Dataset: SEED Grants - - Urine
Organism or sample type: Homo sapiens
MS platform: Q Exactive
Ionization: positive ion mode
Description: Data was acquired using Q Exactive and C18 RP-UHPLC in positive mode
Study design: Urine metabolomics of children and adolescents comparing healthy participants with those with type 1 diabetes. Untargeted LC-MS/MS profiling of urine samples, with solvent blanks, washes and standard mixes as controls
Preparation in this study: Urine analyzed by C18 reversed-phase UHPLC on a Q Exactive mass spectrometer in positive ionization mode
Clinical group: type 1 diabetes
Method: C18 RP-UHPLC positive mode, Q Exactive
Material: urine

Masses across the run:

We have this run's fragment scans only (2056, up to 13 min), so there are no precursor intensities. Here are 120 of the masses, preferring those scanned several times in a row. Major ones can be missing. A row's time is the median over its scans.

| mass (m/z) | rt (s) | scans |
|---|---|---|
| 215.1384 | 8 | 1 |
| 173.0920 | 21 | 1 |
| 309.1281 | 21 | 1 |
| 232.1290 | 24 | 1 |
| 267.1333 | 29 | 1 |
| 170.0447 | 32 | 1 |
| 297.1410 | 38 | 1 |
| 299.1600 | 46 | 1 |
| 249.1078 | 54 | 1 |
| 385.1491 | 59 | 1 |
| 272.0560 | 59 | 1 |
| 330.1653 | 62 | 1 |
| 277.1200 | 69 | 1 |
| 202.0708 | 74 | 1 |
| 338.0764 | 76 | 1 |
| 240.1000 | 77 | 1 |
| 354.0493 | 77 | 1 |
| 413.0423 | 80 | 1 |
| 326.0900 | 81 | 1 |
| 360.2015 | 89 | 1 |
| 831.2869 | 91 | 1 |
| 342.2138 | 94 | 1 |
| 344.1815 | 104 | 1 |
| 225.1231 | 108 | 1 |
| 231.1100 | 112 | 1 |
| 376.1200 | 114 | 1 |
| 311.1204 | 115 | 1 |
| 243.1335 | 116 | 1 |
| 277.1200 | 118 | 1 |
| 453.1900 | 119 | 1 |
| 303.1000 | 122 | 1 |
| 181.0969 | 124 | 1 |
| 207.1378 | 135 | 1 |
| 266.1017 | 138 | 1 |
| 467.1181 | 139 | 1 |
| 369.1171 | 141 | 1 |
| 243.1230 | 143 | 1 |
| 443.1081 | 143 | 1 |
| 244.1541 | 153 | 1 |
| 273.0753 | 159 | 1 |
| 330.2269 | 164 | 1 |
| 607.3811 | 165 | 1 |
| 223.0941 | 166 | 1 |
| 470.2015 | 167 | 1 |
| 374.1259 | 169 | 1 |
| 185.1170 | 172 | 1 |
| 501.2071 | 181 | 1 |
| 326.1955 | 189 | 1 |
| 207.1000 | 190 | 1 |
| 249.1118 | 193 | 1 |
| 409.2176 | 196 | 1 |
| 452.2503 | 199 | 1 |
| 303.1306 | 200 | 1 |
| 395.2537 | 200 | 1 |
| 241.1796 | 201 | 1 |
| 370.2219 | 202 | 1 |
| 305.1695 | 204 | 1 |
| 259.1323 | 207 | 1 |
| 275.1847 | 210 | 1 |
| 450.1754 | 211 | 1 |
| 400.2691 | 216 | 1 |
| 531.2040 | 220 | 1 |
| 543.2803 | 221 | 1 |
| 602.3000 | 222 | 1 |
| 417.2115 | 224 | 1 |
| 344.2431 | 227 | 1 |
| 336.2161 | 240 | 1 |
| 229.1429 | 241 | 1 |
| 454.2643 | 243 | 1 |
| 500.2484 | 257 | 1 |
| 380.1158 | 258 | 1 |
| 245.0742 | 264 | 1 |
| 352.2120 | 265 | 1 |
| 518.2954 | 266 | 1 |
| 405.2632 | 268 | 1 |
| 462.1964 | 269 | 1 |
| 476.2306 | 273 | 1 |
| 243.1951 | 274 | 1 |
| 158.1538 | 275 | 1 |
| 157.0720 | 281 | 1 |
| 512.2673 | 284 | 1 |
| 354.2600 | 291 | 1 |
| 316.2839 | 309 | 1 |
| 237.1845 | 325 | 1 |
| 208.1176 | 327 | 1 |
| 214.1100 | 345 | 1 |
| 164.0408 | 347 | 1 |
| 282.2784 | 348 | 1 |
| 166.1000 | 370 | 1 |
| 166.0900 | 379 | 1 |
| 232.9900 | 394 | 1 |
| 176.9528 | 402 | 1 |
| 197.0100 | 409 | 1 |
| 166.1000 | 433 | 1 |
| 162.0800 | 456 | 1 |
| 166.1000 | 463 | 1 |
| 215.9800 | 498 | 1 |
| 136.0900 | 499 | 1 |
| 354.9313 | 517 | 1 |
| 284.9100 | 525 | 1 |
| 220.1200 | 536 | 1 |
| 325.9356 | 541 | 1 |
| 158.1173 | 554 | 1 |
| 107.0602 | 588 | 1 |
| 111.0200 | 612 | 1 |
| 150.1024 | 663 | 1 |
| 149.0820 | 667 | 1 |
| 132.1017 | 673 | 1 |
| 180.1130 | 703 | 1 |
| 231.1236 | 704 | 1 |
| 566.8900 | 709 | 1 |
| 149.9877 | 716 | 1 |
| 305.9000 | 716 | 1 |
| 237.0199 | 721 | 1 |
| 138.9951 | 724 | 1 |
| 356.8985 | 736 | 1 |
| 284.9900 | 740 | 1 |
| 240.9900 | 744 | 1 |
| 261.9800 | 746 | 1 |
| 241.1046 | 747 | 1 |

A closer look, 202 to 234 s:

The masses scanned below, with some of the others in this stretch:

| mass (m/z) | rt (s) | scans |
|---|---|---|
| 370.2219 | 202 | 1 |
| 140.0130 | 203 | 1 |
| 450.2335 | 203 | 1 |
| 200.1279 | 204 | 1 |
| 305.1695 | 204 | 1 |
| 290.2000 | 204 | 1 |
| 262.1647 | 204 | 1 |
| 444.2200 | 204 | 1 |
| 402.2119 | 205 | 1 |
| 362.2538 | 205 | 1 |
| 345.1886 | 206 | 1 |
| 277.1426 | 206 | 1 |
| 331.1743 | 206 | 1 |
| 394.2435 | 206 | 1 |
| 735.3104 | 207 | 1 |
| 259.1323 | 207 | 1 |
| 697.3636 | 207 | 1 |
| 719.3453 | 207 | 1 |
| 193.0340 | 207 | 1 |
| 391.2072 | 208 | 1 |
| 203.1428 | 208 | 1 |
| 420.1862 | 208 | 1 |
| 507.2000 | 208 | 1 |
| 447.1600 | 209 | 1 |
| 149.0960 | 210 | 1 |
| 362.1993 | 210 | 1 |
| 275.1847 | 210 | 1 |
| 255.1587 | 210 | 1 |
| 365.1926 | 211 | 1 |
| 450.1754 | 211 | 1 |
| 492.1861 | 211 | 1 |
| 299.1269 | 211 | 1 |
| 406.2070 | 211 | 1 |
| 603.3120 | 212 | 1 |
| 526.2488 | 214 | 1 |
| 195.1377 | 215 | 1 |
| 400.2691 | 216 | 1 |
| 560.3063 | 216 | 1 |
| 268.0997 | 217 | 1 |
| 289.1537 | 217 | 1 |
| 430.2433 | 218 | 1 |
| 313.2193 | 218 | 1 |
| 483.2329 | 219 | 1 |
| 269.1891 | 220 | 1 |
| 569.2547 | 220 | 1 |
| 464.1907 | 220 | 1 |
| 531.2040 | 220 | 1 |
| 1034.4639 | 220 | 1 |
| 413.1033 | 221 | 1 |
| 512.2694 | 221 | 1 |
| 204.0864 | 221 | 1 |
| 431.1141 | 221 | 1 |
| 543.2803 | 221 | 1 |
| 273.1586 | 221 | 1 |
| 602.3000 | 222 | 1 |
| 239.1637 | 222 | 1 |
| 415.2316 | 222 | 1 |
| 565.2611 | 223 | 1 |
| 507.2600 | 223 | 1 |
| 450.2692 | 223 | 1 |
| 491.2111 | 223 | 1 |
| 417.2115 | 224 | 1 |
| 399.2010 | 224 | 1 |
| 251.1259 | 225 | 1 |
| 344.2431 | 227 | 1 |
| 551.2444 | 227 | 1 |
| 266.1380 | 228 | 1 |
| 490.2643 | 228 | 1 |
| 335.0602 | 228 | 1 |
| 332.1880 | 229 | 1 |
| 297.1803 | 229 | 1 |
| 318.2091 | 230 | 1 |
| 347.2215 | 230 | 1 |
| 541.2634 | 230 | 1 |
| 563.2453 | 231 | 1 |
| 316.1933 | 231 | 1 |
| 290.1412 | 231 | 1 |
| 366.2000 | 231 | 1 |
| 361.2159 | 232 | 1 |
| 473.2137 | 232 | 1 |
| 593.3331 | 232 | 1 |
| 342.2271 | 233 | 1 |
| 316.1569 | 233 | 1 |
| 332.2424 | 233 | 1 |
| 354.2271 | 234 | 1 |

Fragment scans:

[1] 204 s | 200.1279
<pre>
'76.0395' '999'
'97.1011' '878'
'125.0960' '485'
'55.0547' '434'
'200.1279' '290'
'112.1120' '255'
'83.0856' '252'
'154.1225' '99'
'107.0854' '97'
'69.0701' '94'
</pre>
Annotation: The ion is C10H18NO3+.
Peak formulas, by exact mass: 55.0547: C4H7+ loss of C6H11NO3; 69.0701: C5H9+ loss of C5H9NO3; 76.0395: C2H6NO2+ loss of C8H12O; 83.0856: C6H11+ loss of C4H7NO3; 97.1011: C7H13+ loss of C3H5NO3; 107.0854: C8H11+ loss of C2H7NO3; 112.1120: C7H14N+ loss of C3H4O3; 125.0960: C8H13O+ loss of C2H5NO2; 154.1225: C9H16NO+ loss of CH2O2; 200.1279: C10H18NO3+ (precursor)

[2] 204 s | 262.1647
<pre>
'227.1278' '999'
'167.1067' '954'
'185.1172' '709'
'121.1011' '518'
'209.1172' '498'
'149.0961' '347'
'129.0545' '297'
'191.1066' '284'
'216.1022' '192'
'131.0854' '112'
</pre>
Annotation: Level 3: related to the [M+NH4]+ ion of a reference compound, CCCCCCC(C(=O)O)C(O)CC(=O)O, with +C (+12.0000 Da). Ion C12H24NO5+, neutral C12H20O5. Treat the relationship as a lead only.
Peak formulas, by exact mass: 121.1011: C9H13+; 131.0854: C10H11+; 149.0961: C10H13O+; 167.1067: C10H15O2+; 185.1172: C10H17O3+ loss of C2H7NO2; 191.1066: C12H15O2+; 209.1172: C12H17O3+ loss of 2 H2O + NH3; 227.1278: C12H19O4+ loss of H2O + NH3

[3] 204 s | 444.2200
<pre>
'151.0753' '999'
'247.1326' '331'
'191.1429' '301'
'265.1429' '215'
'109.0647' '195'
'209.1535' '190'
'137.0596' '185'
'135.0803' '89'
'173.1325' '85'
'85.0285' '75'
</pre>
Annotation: C21H34NO9+; most likely C21H30O9 as [M+NH4]+. No structure assigned.
Peak formulas, by exact mass: 85.0285: C4H5O2+; 109.0647: C7H9O+; 135.0803: C9H11O+; 137.0596: C8H9O2+; 151.0753: C9H11O2+; 173.1325: C13H17+; 191.1429: C13H19O+; 209.1535: C13H21O2+; 247.1326: C15H19O3+ loss of C6H15NO6; 265.1429: C15H21O4+ loss of C6H13NO5
Chance of each structure for C21H30O9 [M+NH4]+: gamma-CEHC Glc, Cc1c(OC2OC(CO)C(O)C(O)C2O)cc2c(c1C)OC(C)(CCC(=O)O)CC2: 37%; none of these: 63%

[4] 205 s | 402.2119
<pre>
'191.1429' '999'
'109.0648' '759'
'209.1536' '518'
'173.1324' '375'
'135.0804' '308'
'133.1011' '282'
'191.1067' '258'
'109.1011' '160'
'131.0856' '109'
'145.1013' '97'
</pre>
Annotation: C19H32NO8+; most likely C19H28O8 as [M+NH4]+. No structure assigned.
Peak formulas, by exact mass: 109.0648: C7H9O+; 109.1011: C8H13+; 131.0856: C10H11+; 133.1011: C10H13+; 135.0804: C9H11O+; 145.1013: C11H13+; 173.1324: C13H17+; 191.1067: C12H15O2+; 191.1429: C13H19O+; 209.1536: C13H21O2+ loss of C6H11NO6

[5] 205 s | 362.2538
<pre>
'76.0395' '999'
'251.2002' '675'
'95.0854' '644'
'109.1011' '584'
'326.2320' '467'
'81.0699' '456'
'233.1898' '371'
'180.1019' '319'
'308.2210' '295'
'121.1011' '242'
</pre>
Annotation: C18H36NO6+; most likely C18H35NO6 as [M+H]+. No structure assigned.
Peak formulas, by exact mass: 76.0395: C2H6NO2+; 81.0699: C6H9+; 95.0854: C7H11+; 109.1011: C8H13+; 121.1011: C9H13+; 180.1019: C10H14NO2+; 233.1898: C16H25O+; 251.2002: C16H27O2+; 308.2210: C18H30NO3+ loss of 3 H2O; 326.2320: C18H32NO4+ loss of 2 H2O
Chance of each structure for C18H35NO6 [M+H]+: O=C(O)CNC(=O)CCCCCCCC(O)C(O)CCCCCCO (in silico): 16%; none of these: 84%

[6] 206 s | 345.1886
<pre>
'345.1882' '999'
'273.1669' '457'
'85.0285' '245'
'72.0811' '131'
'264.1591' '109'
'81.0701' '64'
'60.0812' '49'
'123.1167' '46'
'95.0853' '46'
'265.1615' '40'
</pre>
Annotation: C15H30NaO7+; most likely C15H30O7 as [M+Na]+. No structure assigned. Class: Organooxygen compounds. Another ion of the same compound would help confirm this.
Peak formulas, by exact mass: 81.0701: C6H9+; 85.0285: C4H5O2+; 95.0853: C7H11+; 123.1167: C9H15+; 273.1669: C12H26NaO5+ loss of C3H4O2; 345.1882: C15H30NaO7+ (precursor)

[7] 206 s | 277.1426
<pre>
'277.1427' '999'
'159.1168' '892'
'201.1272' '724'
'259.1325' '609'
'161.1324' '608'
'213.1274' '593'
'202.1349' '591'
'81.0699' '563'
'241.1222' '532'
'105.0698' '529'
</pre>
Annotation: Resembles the [M+H]+ spectrum of Damsin (C=C1C(=O)OC2C1CCC(C)C1CCC(=O)C12C, m/z 249.1485); the precursor differs by +CO. So [M+H]+ of C16H20O4. The formula is firmer than the structure.
Peak formulas, by exact mass: 81.0699: C6H9+ loss of C10H12O4; 105.0698: C8H9+ loss of C8H12O4; 159.1168: C12H15+ loss of C4H6O4; 161.1324: C12H17+ loss of C4H4O4; 213.1274: C15H17O+ loss of CH2O2 + H2O; 241.1222: C16H17O2+ loss of 2 H2O; 259.1325: C16H19O3+ loss of H2O; 277.1427: C16H21O4+ (precursor)

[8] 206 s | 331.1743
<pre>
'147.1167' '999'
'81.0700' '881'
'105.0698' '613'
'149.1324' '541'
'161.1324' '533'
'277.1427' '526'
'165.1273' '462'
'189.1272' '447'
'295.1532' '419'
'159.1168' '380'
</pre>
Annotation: Tentative composition C16H27O7+. Another ion of the same compound would help confirm this.
Peak formulas, by exact mass: 81.0700: C6H9+; 105.0698: C8H9+; 147.1167: C11H15+ loss of C5H12O7; 149.1324: C11H17+ loss of C5H10O7; 159.1168: C12H15+; 161.1324: C12H17+ loss of C4H10O7; 165.1273: C11H17O+ loss of C5H10O6; 189.1272: C13H17O+; 277.1427: C16H21O4+ loss of 3 H2O; 295.1532: C16H23O5+ loss of 2 H2O

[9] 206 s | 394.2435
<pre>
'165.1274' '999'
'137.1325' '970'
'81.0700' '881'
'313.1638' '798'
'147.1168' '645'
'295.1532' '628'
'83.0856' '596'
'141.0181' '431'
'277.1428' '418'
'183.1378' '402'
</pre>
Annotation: C18H36NO8+; most likely C18H32O8 as [M+NH4]+. No structure assigned.
Peak formulas, by exact mass: 81.0700: C6H9+; 83.0856: C6H11+; 137.1325: C10H17+; 141.0181: C6H5O4+; 147.1168: C11H15+; 165.1274: C11H17O+; 183.1378: C11H19O2+; 277.1428: C16H21O4+; 295.1532: C16H23O5+; 313.1638: C16H25O6+

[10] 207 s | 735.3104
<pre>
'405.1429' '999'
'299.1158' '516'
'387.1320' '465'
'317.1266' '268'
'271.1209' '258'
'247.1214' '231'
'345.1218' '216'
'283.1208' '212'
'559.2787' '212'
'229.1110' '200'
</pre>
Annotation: Precursor loses C6H8O6 to 559.2787. Tentative formulas, best first: C30H57O16P2+, score 0.19. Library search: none.

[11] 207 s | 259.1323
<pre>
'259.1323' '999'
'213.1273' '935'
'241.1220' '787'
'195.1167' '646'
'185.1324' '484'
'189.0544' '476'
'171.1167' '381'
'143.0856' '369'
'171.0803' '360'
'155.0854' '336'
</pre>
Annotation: Elutes with scan 7, and the two masses fit one molecule, C16H20O4, as [M+H]+ there and [M+H-H2O]+ here. The ion is then C16H19O3+.
Peak formulas, by exact mass: 143.0856: C11H11+ loss of C5H8O3; 155.0854: C12H11+ loss of C4H8O3; 171.0803: C12H11O+ loss of C4H8O2; 171.1167: C13H15+ loss of C3H4O3; 185.1324: C14H17+ loss of C2H2O3; 189.0544: C11H9O3+ loss of C5H10; 195.1167: C15H15+ loss of CH2O2 + H2O; 213.1273: C15H17O+ loss of CH2O2; 241.1220: C16H17O2+ loss of H2O; 259.1323: C16H19O3+ (precursor)

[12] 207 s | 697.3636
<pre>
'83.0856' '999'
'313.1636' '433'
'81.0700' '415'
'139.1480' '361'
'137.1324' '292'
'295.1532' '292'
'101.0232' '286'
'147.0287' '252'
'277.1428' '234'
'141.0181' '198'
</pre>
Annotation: Tentative composition C32H57O16+.
Peak formulas, by exact mass: 81.0700: C6H9+; 83.0856: C6H11+; 101.0232: C4H5O3+; 137.1324: C10H17+; 139.1480: C10H19+; 141.0181: C6H5O4+; 147.0287: C5H7O5+; 277.1428: C16H21O4+; 295.1532: C16H23O5+; 313.1636: C16H25O6+

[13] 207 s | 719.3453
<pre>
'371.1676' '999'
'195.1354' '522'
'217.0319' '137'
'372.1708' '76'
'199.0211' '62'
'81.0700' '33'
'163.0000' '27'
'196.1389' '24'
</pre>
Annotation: The ion is C32H56NaO16+.
Peak formulas, by exact mass: 195.1354: C10H20NaO2+; 199.0211: C6H8NaO6+; 217.0319: C6H10NaO7+; 371.1676: C16H28NaO8+

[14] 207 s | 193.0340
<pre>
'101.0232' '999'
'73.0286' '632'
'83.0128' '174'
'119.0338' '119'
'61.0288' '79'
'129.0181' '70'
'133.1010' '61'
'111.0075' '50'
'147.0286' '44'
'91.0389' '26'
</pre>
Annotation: C6H9O7+; most likely C6H8O7 as [M+H]+. No structure assigned.
Peak formulas, by exact mass: 61.0288: C2H5O2+ loss of C4H4O5; 73.0286: C3H5O2+ loss of C3H4O5; 83.0128: C4H3O2+ loss of C2H6O5; 101.0232: C4H5O3+ loss of C2H4O4; 111.0075: C5H3O3+; 119.0338: C4H7O4+ loss of C2H2O3; 129.0181: C5H5O4+ loss of CH2O2 + H2O; 147.0286: C5H7O5+ loss of CH2O2
Chance of each structure for C6H8O7 [M+H]+: Glucaro-1,4-lactone, O=C1OC(C(O)C(=O)O)C(O)C1O: 30%; 3-hydroxypropane-1,1,3-tricarboxylic acid, O=C(O)C(O)CC(C(=O)O)C(=O)O: 6%; Isocitric acid, O=C(O)CC(C(=O)O)C(O)C(=O)O: 5%; galactaro-1,5-lactone, O=C1OC(C(=O)O)C(O)C(O)C1O: 5%; none of these: 54%

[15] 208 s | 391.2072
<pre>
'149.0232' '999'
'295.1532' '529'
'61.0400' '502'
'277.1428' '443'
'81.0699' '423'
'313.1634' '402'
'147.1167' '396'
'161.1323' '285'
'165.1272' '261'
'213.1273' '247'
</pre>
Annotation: Small ions: 165.1272 C11H17O+, 161.1323 C12H17+, 147.1167 C11H15+, 81.0699 C6H9+. Formula: undetermined. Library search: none.

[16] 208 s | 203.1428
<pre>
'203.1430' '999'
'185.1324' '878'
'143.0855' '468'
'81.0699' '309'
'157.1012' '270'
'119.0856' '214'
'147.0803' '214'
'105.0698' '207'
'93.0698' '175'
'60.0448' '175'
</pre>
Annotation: The ion is C14H19O+.
Peak formulas, by exact mass: 81.0699: C6H9+ loss of C8H10O; 93.0698: C7H9+ loss of C7H10O; 105.0698: C8H9+ loss of C6H10O; 119.0856: C9H11+ loss of C5H8O; 143.0855: C11H11+ loss of C3H8O; 147.0803: C10H11O+ loss of C4H8; 157.1012: C12H13+ loss of C2H6O; 185.1324: C14H17+ loss of H2O; 203.1430: C14H19O+ (precursor)

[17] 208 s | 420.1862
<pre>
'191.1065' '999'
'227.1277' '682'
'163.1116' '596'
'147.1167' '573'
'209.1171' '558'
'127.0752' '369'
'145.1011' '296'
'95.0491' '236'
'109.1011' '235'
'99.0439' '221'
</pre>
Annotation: C18H30NO10+; most likely C18H26O10 as [M+NH4]+. No structure assigned.
Peak formulas, by exact mass: 95.0491: C6H7O+; 99.0439: C5H7O2+; 109.1011: C8H13+; 127.0752: C7H11O2+; 145.1011: C11H13+; 147.1167: C11H15+; 163.1116: C11H15O+; 191.1065: C12H15O2+; 209.1171: C12H17O3+; 227.1277: C12H19O4+ loss of C6H11NO6

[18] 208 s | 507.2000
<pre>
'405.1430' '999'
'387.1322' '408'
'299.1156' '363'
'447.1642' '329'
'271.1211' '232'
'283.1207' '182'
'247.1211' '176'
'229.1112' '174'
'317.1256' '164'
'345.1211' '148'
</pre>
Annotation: Formula: undetermined. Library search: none.

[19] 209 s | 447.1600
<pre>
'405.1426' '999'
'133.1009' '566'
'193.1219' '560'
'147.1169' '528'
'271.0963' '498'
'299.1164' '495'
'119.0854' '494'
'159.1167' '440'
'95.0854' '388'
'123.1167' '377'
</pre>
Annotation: Small ions: 159.1167 C12H15+, 147.1169 C11H15+, 133.1009 C10H13+, 123.1167 C9H15+, 119.0854 C9H11+, 95.0854 C7H11+. Formula: undetermined. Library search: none.

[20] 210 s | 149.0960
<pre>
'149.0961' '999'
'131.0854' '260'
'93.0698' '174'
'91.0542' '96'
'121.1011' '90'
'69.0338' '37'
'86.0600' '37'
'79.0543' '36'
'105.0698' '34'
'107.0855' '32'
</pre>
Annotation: The ion is C10H13O+.
Peak formulas, by exact mass: 69.0338: C4H5O+ loss of C6H8; 79.0543: C6H7+ loss of C4H6O; 91.0542: C7H7+ loss of C3H6O; 93.0698: C7H9+ loss of C3H4O; 105.0698: C8H9+ loss of C2H4O; 107.0855: C8H11+ loss of C2H2O; 121.1011: C9H13+ loss of CO; 131.0854: C10H11+ loss of H2O; 149.0961: C10H13O+ (precursor)

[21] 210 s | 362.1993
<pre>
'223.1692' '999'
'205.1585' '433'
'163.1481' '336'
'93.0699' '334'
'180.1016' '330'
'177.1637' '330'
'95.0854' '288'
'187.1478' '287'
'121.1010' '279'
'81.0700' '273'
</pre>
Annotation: C17H32NO5S+; most likely C17H31NO5S as [M+H]+. No structure assigned.
Peak formulas, by exact mass: 81.0700: C6H9+; 93.0699: C7H9+; 95.0854: C7H11+; 121.1010: C9H13+; 163.1481: C12H19+ loss of C5H13NO5S; 177.1637: C13H21+ loss of C4H11NO5S; 180.1016: C10H14NO2+; 187.1478: C14H19+; 205.1585: C14H21O+; 223.1692: C14H23O2+ loss of C3H9NO3S

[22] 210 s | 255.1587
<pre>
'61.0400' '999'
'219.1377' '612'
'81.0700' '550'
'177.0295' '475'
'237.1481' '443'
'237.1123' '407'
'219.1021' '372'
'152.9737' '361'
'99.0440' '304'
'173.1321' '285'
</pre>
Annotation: The ion is C14H23O4+.
Peak formulas, by exact mass: 81.0700: C6H9+ loss of C8H14O4; 99.0440: C5H7O2+ loss of C9H16O2; 173.1321: C13H17+; 219.1377: C14H19O2+ loss of 2 H2O; 237.1481: C14H21O3+ loss of H2O

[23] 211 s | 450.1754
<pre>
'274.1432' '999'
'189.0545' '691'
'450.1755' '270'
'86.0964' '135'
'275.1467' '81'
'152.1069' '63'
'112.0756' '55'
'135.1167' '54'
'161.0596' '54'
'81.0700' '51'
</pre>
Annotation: C22H28NO9+; most likely C22H27NO9 as [M+H]+. No structure assigned.
Peak formulas, by exact mass: 81.0700: C6H9+; 86.0964: C5H12N+; 112.0756: C6H10NO+; 135.1167: C10H15+; 152.1069: C9H14NO+; 161.0596: C10H9O2+; 189.0545: C11H9O3+; 274.1432: C16H20NO3+ loss of C6H8O6; 450.1755: C22H28NO9+ (precursor)
Chance of each structure for C22H27NO9 [M+H]+: O=C(O)C1OC(Oc2cc(C=CC=CC(=O)N3CCCCC3)ccc2O)C(O)C(O)C1O: 17%; O=C(O)C1OC(Oc2ccc(C=CC=CC(=O)N3CCCCC3)cc2O)C(O)C(O)C1O (in silico): 6%; none of these: 77%

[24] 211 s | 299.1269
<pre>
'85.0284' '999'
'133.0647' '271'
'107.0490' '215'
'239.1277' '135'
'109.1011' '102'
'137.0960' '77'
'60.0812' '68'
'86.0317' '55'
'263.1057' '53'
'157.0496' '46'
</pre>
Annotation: The ion is C18H19O4+.
Peak formulas, by exact mass: 85.0284: C4H5O2+; 107.0490: C7H7O+ loss of C11H12O3; 109.1011: C8H13+ loss of C10H6O4; 133.0647: C9H9O+ loss of C9H10O3; 137.0960: C9H13O+ loss of C9H6O3; 157.0496: C7H9O4+ loss of C11H10; 263.1057: C18H15O2+ loss of 2 H2O

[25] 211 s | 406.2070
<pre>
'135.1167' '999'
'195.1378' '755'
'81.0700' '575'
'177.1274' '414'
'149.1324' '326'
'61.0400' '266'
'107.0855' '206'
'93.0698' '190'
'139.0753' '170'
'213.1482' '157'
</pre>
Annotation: C18H32NO9+; most likely C18H28O9 as [M+NH4]+. No structure assigned.
Peak formulas, by exact mass: 81.0700: C6H9+; 93.0698: C7H9+; 107.0855: C8H11+; 135.1167: C10H15+; 139.0753: C8H11O2+; 149.1324: C11H17+; 177.1274: C12H17O+; 195.1378: C12H19O2+; 213.1482: C12H21O3+ loss of C6H11NO6

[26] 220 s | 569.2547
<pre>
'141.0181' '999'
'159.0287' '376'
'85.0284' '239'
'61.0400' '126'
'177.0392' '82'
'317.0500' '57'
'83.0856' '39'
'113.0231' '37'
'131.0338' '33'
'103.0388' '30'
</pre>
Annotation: Small ions: 159.0287 C6H7O5+, 85.0284 C4H5O2+. Formula: undetermined. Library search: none.

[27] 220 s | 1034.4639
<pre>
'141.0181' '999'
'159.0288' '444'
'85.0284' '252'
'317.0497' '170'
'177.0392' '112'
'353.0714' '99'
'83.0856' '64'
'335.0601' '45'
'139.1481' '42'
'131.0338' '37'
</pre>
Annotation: Small ions: 159.0288 C6H7O5+, 85.0284 C4H5O2+, 83.0856 C6H11+. Formula: undetermined. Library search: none.

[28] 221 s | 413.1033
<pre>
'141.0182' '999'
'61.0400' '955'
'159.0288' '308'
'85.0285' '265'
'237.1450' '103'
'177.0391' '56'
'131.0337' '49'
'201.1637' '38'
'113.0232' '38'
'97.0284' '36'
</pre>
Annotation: Tentative formulas, best first: C13H21N2O13+, score 0.71; C14H25N2O8S2+, score 0.09. Top candidate: [M+H]+ of C13H20N2O13. Under C13H21N2O13+: peaks explained: 177.0391 C6H9O6+, 159.0288 C6H7O5+, 141.0182 C6H5O4+, 131.0337 C5H7O4+, 85.0285 C4H5O2+. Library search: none.

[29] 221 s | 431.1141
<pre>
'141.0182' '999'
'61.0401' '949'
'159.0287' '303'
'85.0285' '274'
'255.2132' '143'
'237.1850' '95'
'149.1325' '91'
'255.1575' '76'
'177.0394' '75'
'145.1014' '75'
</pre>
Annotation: Small ions: 149.1325 C11H17+, 145.1014 C11H13+, 141.0182 C6H5O4+, 85.0285 C4H5O2+. Formula: undetermined. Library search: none.

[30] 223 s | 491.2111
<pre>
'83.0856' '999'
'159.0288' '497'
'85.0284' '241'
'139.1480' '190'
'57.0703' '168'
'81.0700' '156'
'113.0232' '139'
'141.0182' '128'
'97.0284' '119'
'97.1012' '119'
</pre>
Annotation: Tentative composition C22H35O12+.
Peak formulas, by exact mass: 57.0703: C4H9+; 81.0700: C6H9+; 83.0856: C6H11+; 85.0284: C4H5O2+; 97.0284: C5H5O2+; 97.1012: C7H13+; 113.0232: C5H5O3+; 139.1480: C10H19+; 141.0182: C6H5O4+; 159.0288: C6H7O5+

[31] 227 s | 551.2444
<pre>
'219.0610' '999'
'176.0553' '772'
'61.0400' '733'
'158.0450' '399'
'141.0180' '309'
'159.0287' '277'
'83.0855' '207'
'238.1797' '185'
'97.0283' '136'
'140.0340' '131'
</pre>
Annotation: Tentative formulas, best first: C23H39N2O13+, score 0.69. Under C23H39N2O13+: assigned product ions: 238.1797 C14H24NO2+, 219.0610 C7H11N2O6+, 176.0553 C6H10NO5+, 159.0287 C6H7O5+, 158.0450 C6H8NO4+, 141.0180 C6H5O4+, 140.0340 C6H6NO3+, 97.0283 C5H5O2+, 83.0855 C6H11+. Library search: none.

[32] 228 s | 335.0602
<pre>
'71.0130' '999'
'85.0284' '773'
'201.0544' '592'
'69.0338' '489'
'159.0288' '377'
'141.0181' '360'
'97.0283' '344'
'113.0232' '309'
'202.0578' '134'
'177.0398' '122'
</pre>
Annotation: Tentative composition C12H15O11+.
Peak formulas, by exact mass: 69.0338: C4H5O+; 71.0130: C3H3O2+; 85.0284: C4H5O2+; 97.0283: C5H5O2+; 113.0232: C5H5O3+; 141.0181: C6H5O4+ loss of C6H10O7; 159.0288: C6H7O5+ loss of C6H8O6; 177.0398: C6H9O6+ loss of C6H6O5

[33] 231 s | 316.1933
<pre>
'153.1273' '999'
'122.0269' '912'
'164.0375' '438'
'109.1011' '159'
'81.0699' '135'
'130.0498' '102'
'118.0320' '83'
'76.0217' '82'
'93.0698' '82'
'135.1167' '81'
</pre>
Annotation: Tentative composition C16H30NO3S+. This scan alone may not settle the call.
Peak formulas, by exact mass: 76.0217: C2H6NS+; 81.0699: C6H9+; 93.0698: C7H9+; 109.1011: C8H13+; 118.0320: C4H8NOS+ loss of C12H22O2; 122.0269: C3H8NO2S+ loss of C13H22O; 130.0498: C5H8NO3+ loss of C11H22S; 135.1167: C10H15+ loss of C6H15NO3S; 153.1273: C10H17O+ loss of C6H13NO2S; 164.0375: C5H10NO3S+ loss of C11H20

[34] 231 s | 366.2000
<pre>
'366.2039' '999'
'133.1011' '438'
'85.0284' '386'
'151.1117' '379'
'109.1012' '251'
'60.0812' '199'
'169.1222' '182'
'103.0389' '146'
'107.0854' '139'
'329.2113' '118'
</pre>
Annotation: Small ions: 169.1222 C10H17O2+, 151.1117 C10H15O+, 133.1011 C10H13+, 109.1012 C8H13+, 107.0854 C8H11+, 103.0389 C4H7O3+, 85.0284 C4H5O2+, 60.0812 C3H10N+. Often a marker: 85.0284 (the acylcarnitine marker); isomers are possible. Formula: undetermined. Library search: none.

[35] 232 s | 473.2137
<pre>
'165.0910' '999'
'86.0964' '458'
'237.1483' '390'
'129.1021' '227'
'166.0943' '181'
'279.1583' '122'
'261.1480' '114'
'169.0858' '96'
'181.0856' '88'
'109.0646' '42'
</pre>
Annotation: Small ions: 129.1021 C6H13N2O+, 86.0964 C5H12N+. Often a marker: 86.0964 (leucine or isoleucine immonium); isomers are possible. Tentative formulas, best first: C21H33N2O10+, score 0.08. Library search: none.

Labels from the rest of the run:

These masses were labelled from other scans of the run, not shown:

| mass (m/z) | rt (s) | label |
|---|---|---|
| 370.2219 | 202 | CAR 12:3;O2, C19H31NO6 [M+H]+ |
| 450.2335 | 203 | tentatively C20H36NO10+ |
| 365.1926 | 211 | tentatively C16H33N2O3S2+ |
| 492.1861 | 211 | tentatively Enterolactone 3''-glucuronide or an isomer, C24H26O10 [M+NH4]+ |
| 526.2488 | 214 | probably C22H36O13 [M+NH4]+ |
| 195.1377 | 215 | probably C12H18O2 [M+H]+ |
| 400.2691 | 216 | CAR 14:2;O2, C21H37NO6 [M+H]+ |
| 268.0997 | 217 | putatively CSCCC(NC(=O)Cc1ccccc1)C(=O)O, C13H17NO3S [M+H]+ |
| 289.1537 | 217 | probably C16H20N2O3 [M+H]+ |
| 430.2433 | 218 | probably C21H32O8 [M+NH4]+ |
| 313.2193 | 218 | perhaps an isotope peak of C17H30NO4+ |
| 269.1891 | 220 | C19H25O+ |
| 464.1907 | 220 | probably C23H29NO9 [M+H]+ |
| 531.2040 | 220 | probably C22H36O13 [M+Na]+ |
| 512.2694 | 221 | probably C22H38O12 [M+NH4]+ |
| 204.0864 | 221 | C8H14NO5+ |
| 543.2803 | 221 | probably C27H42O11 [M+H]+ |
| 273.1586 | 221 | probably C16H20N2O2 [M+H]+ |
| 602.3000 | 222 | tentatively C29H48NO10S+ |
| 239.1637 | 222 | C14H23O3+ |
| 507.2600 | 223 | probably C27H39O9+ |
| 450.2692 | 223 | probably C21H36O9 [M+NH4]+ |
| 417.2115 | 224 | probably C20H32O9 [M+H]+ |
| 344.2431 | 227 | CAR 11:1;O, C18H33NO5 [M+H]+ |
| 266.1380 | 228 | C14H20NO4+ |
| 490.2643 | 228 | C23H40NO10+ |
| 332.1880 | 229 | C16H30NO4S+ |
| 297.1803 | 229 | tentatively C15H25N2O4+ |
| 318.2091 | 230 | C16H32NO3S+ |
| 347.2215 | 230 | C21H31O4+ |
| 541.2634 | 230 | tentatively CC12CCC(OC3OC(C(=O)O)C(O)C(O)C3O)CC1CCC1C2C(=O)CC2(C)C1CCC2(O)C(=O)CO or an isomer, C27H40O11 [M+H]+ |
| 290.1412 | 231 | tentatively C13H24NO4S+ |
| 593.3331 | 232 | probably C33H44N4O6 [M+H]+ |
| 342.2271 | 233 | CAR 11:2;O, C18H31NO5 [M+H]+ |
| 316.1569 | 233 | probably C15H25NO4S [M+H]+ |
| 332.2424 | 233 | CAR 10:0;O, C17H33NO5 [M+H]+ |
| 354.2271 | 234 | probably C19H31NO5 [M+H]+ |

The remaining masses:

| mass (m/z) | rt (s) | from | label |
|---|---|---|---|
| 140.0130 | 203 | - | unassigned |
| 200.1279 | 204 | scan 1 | C10H18NO3+ |
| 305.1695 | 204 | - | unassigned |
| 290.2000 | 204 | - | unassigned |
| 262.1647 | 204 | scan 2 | probably C12H20O5 [M+NH4]+ |
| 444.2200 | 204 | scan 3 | probably C21H30O9 [M+NH4]+ |
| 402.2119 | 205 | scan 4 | probably C19H28O8 [M+NH4]+ |
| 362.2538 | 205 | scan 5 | probably C18H35NO6 [M+H]+ |
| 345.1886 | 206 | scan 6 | probably C15H30O7 [M+Na]+ |
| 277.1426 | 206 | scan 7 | probably C16H20O4 [M+H]+ |
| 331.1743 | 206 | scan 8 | tentatively C16H27O7+ |
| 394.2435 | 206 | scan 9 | probably C18H32O8 [M+NH4]+ |
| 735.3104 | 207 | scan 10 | unassigned |
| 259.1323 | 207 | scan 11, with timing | probably [M+H-H2O]+ of the molecule that gives 277.1426 (C16H20O4) |
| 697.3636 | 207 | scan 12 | tentatively C32H57O16+ |
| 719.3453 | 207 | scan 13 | C32H56NaO16+ |
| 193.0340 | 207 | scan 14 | probably C6H8O7 [M+H]+ |
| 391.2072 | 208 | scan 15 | unassigned |
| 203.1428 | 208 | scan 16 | C14H19O+ |
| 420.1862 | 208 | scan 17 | probably C18H26O10 [M+NH4]+ |
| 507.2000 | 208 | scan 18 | unassigned |
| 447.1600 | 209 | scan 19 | unassigned |
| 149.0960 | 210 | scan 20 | C10H13O+ |
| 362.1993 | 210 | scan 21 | probably C17H31NO5S [M+H]+ |
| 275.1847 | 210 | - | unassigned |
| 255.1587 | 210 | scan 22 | C14H23O4+ |
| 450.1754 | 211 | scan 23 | probably C22H27NO9 [M+H]+ |
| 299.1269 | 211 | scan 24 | C18H19O4+ |
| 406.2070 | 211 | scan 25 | probably C18H28O9 [M+NH4]+ |
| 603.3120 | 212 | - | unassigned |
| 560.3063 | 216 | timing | probably [M+NH4]+ of the molecule that gives 543.2803 (C27H42O11) |
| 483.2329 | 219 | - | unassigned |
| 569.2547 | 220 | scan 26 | unassigned |
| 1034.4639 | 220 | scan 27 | unassigned |
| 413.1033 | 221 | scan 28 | unassigned |
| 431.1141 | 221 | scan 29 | unassigned |
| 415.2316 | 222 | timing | probably [M+H-H2O]+ of the molecule that gives 450.2692 (C21H36O9) |
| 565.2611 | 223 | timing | probably [M+Na]+ of the molecule that gives 543.2803 (C27H42O11) |
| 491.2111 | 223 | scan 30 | tentatively C22H35O12+ |
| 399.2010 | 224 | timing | probably [M+H-H2O]+ of the molecule that gives 417.2115 (C20H32O9) |
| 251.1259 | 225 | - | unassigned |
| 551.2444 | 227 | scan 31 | unassigned |
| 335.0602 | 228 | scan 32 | tentatively C12H15O11+ |
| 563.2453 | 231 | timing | probably [M+Na]+ of the molecule that gives 541.2634 (C27H40O11) |
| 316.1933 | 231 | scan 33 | tentatively C16H30NO3S+ |
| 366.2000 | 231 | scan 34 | unassigned |
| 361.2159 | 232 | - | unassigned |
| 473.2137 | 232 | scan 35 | unassigned |

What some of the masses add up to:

- At 206 s, 2 masses probably come from one molecule, C16H20O4: 277.1426 [M+H]+ and 259.1323 [M+H-H2O]+.
- At 221 s, 3 masses probably come from one molecule, C27H42O11: 543.2803 [M+H]+, 565.2611 [M+Na]+ and 560.3063 [M+NH4]+.
- At 223 s, 2 masses probably come from one molecule, C21H36O9: 450.2692 [M+NH4]+ and 415.2316 [M+H-H2O]+.
- At 224 s, 2 masses probably come from one molecule, C20H32O9: 417.2115 [M+H]+ and 399.2010 [M+H-H2O]+.
- At 230 s, 2 masses probably come from one molecule, tentatively CC12CCC(OC3OC(C(=O)O)C(O)C(O)C3O)CC1CCC1C2C(=O)CC2(C)C1CCC2(O)C(=O)CO or an isomer (C27H40O11): 541.2634 [M+H]+ and 563.2453 [M+Na]+.